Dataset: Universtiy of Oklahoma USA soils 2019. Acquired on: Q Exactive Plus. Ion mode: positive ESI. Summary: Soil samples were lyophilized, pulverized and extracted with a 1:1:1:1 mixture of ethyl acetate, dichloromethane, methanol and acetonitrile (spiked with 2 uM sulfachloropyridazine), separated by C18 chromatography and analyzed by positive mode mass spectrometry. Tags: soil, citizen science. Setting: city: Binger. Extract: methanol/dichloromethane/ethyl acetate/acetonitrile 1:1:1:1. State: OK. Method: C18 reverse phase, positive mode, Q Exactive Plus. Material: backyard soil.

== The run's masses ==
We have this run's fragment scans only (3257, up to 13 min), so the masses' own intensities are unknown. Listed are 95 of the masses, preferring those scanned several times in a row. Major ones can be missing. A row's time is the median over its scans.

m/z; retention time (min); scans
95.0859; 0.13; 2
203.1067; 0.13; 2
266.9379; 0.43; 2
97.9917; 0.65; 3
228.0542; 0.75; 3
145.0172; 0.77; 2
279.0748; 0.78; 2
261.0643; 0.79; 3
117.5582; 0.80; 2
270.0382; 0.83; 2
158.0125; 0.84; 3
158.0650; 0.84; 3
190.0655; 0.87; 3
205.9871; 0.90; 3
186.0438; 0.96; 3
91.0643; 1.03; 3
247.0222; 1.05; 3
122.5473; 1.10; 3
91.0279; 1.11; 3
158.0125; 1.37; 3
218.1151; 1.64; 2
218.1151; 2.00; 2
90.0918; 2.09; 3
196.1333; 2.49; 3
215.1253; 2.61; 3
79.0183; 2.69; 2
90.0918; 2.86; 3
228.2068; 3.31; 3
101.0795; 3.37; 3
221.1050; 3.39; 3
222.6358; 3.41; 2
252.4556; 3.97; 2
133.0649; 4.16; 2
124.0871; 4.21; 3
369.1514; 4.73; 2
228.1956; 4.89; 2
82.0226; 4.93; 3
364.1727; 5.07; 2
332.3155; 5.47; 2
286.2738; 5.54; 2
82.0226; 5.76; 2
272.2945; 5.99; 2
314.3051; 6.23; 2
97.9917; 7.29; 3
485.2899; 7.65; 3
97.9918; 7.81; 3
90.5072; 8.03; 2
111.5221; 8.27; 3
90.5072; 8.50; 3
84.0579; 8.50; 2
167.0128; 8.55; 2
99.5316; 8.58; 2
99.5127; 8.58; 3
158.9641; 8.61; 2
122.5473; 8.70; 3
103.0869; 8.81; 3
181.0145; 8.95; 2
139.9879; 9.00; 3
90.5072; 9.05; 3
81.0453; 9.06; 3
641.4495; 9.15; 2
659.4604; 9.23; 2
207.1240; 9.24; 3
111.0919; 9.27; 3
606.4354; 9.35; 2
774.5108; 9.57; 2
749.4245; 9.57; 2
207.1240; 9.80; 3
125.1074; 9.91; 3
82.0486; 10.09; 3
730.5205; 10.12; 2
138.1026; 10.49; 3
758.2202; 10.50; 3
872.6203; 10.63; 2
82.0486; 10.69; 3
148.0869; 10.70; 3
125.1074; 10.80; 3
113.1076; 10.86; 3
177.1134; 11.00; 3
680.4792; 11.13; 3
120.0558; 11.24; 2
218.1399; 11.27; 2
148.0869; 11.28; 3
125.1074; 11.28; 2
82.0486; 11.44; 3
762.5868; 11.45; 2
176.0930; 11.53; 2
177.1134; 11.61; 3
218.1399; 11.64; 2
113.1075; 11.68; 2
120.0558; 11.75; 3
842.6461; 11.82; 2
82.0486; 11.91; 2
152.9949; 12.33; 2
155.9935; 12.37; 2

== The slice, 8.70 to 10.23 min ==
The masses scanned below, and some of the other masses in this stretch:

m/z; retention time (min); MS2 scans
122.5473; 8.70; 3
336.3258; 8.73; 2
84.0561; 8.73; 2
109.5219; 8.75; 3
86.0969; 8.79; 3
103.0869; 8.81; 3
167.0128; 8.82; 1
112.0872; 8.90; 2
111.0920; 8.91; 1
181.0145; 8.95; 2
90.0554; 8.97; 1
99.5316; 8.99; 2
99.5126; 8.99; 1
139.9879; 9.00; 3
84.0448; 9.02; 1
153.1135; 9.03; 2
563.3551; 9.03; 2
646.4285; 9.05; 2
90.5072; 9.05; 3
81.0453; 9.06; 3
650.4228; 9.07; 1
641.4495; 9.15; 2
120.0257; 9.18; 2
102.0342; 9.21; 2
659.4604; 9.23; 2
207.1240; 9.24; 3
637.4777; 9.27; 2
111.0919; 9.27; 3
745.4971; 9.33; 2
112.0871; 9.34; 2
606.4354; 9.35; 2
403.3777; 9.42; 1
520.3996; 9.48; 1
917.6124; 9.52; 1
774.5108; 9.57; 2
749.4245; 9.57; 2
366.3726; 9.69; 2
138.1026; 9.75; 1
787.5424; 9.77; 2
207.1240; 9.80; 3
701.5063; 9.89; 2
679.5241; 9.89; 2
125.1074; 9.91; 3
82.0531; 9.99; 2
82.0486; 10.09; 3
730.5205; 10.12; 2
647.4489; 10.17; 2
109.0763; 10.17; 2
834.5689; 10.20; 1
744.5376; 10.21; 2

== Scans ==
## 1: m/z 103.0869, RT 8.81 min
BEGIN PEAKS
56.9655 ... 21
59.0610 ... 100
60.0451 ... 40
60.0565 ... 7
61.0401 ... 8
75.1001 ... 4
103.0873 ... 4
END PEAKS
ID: Ion C4H11N2O+, likely [M+H]+ of C4H10N2O; structure open. (p = 0.84).
Fragment ions:
- 59.0610 C2H7N2+ loss of C2H4O
- 60.0451 C2H6NO+ loss of C2H5N
- 103.0873 C4H11N2O+ (precursor)
Structure candidates for C4H10N2O [M+H]+, most likely first:
- 2,5-dimethyl-1,3,4-oxadiazolidine, CC1NNC(C)O1 (0.07)
- N',N'-dimethylacetohydrazide, CC(=O)NN(C)C (0.04)
- not listed (0.89)

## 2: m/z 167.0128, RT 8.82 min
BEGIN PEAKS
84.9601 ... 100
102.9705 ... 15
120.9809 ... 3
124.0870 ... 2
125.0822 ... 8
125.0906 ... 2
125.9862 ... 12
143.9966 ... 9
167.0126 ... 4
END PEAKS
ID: Reads as inorganic or metal-containing ion. (p = 0.80)

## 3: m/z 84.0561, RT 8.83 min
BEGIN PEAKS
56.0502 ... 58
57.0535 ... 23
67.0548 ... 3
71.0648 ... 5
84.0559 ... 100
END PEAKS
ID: Ion C3H6N3+, likely [M+H]+ of C3H5N3; structure open.

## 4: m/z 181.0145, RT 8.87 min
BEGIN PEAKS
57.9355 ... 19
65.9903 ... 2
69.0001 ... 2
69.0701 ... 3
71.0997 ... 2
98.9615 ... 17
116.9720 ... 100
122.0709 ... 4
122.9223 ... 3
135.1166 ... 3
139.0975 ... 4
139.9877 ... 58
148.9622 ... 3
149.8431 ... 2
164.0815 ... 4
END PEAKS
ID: Reads as inorganic or metal-containing ion. (p = 0.80)

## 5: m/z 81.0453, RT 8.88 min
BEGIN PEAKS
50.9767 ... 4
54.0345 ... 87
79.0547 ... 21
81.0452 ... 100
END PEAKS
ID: Ion C4H5N2+, likely [M+H]+ of C4H4N2; structure open. A better scan would help confirm this. (p = 0.90).
Fragment ions:
- 54.0345 C3H4N+ loss of HCN
- 81.0452 C4H5N2+ (precursor)
Structure candidates for C4H4N2 [M+H]+, most likely first:
- Pyrimidine, c1cncnc1 (0.14)
- Pyrazine, c1cnccn1 (0.10)
- Pyridazine, c1ccnnc1 (0.03)
- not listed (0.73)

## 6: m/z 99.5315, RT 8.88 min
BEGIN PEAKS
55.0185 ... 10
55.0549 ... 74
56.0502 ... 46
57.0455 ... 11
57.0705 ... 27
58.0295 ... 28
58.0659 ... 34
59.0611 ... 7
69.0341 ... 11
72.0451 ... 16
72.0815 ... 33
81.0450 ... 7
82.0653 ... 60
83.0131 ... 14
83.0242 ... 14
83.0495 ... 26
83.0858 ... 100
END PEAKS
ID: No confident formula. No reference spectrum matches.

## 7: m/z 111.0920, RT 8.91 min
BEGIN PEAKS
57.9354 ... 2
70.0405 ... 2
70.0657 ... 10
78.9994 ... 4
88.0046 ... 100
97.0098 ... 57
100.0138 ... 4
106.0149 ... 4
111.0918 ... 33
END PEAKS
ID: Ion formula C6H11N2+; adduct and structure open. A better scan would help confirm this. Much of the strong signal is not assigned to this ion.

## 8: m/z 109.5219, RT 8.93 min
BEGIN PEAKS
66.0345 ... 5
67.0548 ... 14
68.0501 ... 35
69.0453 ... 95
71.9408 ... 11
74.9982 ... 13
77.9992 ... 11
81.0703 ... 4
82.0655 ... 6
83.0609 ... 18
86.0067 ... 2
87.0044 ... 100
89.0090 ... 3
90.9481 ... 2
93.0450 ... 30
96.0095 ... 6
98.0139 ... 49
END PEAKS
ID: No confident formula. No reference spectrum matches.

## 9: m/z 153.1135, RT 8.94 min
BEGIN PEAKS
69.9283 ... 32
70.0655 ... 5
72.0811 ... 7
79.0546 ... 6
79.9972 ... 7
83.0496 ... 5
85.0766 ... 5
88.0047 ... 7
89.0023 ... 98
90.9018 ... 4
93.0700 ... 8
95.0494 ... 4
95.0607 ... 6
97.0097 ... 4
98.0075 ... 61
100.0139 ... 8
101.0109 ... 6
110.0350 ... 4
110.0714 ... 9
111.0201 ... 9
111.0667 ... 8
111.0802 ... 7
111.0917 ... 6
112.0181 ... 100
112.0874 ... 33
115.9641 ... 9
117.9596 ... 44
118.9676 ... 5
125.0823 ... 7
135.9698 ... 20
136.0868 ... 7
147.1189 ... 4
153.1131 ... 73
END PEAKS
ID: Ion formula probably C7H13N4+. Much of the strong signal is not assigned to this ion.

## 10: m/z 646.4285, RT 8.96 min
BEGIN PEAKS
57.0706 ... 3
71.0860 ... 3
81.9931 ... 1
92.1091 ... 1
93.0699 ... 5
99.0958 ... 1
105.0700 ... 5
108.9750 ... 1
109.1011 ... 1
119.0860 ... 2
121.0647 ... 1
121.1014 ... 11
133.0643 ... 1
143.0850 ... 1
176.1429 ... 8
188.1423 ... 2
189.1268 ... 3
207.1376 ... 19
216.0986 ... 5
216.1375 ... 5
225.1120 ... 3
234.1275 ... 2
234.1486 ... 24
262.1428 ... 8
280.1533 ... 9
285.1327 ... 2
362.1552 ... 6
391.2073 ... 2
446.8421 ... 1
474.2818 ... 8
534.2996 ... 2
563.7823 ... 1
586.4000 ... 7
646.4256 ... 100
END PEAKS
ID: Ion formula probably C35H61NNaO8+. A better scan would help confirm this. (p = 0.65).
Fragment ions:
- 57.0706 C4H9+
- 71.0860 C5H11+
- 81.9931 C3NO2+
- 93.0699 C7H9+
- 105.0700 C8H9+
- 109.1011 C8H13+
- 119.0860 C9H11+
- 121.0647 C8H9O+
- 121.1014 C9H13+
- 133.0643 C9H9O+
- 143.0850 C11H11+
- 176.1429 C12H18N+
- 188.1423 C11H19NNa+
- 189.1268 C13H17O+
- 207.1376 C13H19O2+
- 216.0986 C11H15NNaO2+
- 225.1120 C12H17O4+
- 234.1275 C17H16N+
- 234.1486 C14H20NO2+
- 474.2818 C25H41NNaO6+
- 646.4256 C35H61NNaO8+ (precursor)

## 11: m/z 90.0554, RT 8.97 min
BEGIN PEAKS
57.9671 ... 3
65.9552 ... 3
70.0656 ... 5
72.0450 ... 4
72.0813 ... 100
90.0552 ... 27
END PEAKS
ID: Ion formula C3H8NO2+; adduct and structure open. Much of the strong signal is not assigned to this ion.

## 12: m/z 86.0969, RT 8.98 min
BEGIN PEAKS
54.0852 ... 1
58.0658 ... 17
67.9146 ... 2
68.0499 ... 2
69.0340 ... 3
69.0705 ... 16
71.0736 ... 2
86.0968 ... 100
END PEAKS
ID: Ion C5H12N+, likely [M+H]+ of C5H11N; structure open. (p = 0.75).
Fragment ions:
- 58.0658 C3H8N+ loss of C2H4
- 69.0705 C5H9+ loss of NH3
- 86.0968 C5H12N+ (precursor)

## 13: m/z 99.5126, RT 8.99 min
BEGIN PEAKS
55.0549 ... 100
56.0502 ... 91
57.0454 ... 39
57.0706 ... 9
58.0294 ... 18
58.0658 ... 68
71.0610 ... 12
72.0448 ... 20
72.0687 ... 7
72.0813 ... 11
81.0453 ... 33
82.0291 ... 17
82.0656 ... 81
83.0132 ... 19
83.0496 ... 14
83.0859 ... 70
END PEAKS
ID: No confident formula. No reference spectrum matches.

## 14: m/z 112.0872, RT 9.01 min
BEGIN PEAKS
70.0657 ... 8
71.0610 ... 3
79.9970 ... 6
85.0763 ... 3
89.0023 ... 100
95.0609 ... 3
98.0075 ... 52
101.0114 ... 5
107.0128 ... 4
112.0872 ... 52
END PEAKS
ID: Ion C5H10N3+, likely [M+H]+ of C5H9N3; structure open. Much of the strong signal is not assigned to this ion.

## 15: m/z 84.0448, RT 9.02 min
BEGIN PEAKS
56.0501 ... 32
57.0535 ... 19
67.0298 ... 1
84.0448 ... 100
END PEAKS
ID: Ion formula probably C4H6NO+. A better scan would help confirm this. (p = 0.81).
Fragment ions:
- 56.0501 C3H6N+ loss of CO
- 84.0448 C4H6NO+ (precursor)

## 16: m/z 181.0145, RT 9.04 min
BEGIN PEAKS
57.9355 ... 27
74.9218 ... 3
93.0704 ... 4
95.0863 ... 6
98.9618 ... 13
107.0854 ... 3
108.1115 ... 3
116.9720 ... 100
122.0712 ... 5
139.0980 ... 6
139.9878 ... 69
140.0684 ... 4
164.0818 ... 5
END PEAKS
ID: Reads as inorganic or metal-containing ion. (p = 0.80)

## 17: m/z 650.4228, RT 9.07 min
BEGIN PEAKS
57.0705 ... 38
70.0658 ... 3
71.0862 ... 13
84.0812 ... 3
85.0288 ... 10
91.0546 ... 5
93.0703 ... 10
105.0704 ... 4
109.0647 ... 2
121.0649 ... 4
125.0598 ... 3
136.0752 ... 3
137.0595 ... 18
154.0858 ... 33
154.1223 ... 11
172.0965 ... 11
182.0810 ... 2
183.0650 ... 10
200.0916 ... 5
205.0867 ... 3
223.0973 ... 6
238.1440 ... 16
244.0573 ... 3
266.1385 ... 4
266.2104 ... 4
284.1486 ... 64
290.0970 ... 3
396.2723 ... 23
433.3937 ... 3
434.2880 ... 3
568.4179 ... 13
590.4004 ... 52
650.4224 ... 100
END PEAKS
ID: Neutral losses: C2H4O2 to 590.4004. Small ions: 105.0704 C8H9+, 93.0703 C7H9+, 91.0546 C7H7+, 85.0288 C4H5O2+, 71.0862 C5H11+, 70.0658 C4H8N+, 57.0705 C4H9+. No confident formula. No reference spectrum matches.

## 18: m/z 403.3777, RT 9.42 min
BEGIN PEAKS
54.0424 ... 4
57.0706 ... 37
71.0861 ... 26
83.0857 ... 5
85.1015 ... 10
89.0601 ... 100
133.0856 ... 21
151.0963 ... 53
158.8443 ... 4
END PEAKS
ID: [M+H]+ of C24H50O4; probably 2-[2-(2-octadecoxyethoxy)ethoxy]ethanol, CCCCCCCCCCCCCCCCCCOCCOCCOCCO or a near isomer. (p = 0.72).
Fragment ions:
- 57.0706 C4H9+
- 71.0861 C5H11+
- 83.0857 C6H11+
- 85.1015 C6H13+
- 151.0963 C6H15O4+

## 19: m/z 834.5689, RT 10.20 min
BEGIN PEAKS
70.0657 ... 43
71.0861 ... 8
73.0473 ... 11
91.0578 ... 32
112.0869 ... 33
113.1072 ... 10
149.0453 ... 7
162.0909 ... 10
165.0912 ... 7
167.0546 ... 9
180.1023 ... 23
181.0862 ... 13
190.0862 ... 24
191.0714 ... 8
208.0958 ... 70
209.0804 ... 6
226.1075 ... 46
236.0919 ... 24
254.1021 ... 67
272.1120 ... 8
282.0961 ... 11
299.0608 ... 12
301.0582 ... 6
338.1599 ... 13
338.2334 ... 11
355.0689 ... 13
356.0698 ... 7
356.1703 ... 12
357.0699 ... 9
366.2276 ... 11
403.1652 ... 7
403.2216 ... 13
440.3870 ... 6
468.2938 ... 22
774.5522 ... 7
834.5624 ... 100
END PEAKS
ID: Neutral losses: C2H4O2 to 774.5522. Small ions: 113.1072 C6H13N2+, 112.0869 C5H10N3+, 71.0861 C5H11+, 70.0657 C4H8N+. No confident formula. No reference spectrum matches.

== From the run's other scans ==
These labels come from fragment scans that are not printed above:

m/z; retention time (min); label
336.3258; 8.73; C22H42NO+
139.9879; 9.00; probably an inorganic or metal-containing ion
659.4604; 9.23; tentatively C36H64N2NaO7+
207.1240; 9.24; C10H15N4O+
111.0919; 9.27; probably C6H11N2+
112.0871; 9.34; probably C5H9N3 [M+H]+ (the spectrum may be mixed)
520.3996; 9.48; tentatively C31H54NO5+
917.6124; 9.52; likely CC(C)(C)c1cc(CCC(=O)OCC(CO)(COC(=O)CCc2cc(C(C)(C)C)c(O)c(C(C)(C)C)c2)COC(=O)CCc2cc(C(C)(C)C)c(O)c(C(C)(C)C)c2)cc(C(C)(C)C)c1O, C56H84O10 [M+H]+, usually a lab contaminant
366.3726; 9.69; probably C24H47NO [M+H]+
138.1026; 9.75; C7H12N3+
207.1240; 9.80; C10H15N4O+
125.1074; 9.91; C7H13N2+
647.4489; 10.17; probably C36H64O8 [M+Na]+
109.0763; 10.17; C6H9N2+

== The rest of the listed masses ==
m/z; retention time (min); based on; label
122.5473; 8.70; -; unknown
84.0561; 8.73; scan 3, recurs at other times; probably C3H5N3 [M+H]+ (perhaps background, or a peak's tail)
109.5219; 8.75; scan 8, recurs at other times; unknown (perhaps background, or a peak's tail)
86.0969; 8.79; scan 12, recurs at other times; probably C5H11N [M+H]+ (perhaps background, or a peak's tail)
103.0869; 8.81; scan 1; probably C4H10N2O [M+H]+
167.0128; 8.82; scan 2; probably an inorganic or metal-containing ion
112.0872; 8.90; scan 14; probably C5H9N3 [M+H]+ (the spectrum may be mixed)
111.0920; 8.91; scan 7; probably C6H11N2+ (the spectrum may be mixed)
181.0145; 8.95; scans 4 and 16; probably an inorganic or metal-containing ion
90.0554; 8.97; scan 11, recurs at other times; probably C3H8NO2+ (the spectrum may be mixed) (perhaps background, or a peak's tail)
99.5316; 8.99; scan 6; unknown
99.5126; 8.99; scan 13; unknown
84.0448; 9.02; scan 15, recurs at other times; tentatively C4H6NO+ (perhaps background, or a peak's tail)
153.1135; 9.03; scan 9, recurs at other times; tentatively C7H13N4+ (the spectrum may be mixed) (perhaps background, or a peak's tail)
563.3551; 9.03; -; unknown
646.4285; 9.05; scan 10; tentatively C35H61NNaO8+
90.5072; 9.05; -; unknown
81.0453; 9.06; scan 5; probably C4H4N2 [M+H]+
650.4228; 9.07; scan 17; unknown
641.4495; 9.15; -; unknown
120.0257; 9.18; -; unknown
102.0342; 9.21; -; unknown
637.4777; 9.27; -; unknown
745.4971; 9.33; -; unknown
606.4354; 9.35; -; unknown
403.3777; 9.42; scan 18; likely 2-[2-(2-octadecoxyethoxy)ethoxy]ethanol or an isomer, C24H50O4 [M+H]+, usually a lab contaminant
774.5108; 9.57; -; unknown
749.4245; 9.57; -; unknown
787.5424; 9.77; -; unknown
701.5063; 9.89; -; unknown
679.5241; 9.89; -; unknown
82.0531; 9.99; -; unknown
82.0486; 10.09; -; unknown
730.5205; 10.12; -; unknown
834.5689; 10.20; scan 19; unknown
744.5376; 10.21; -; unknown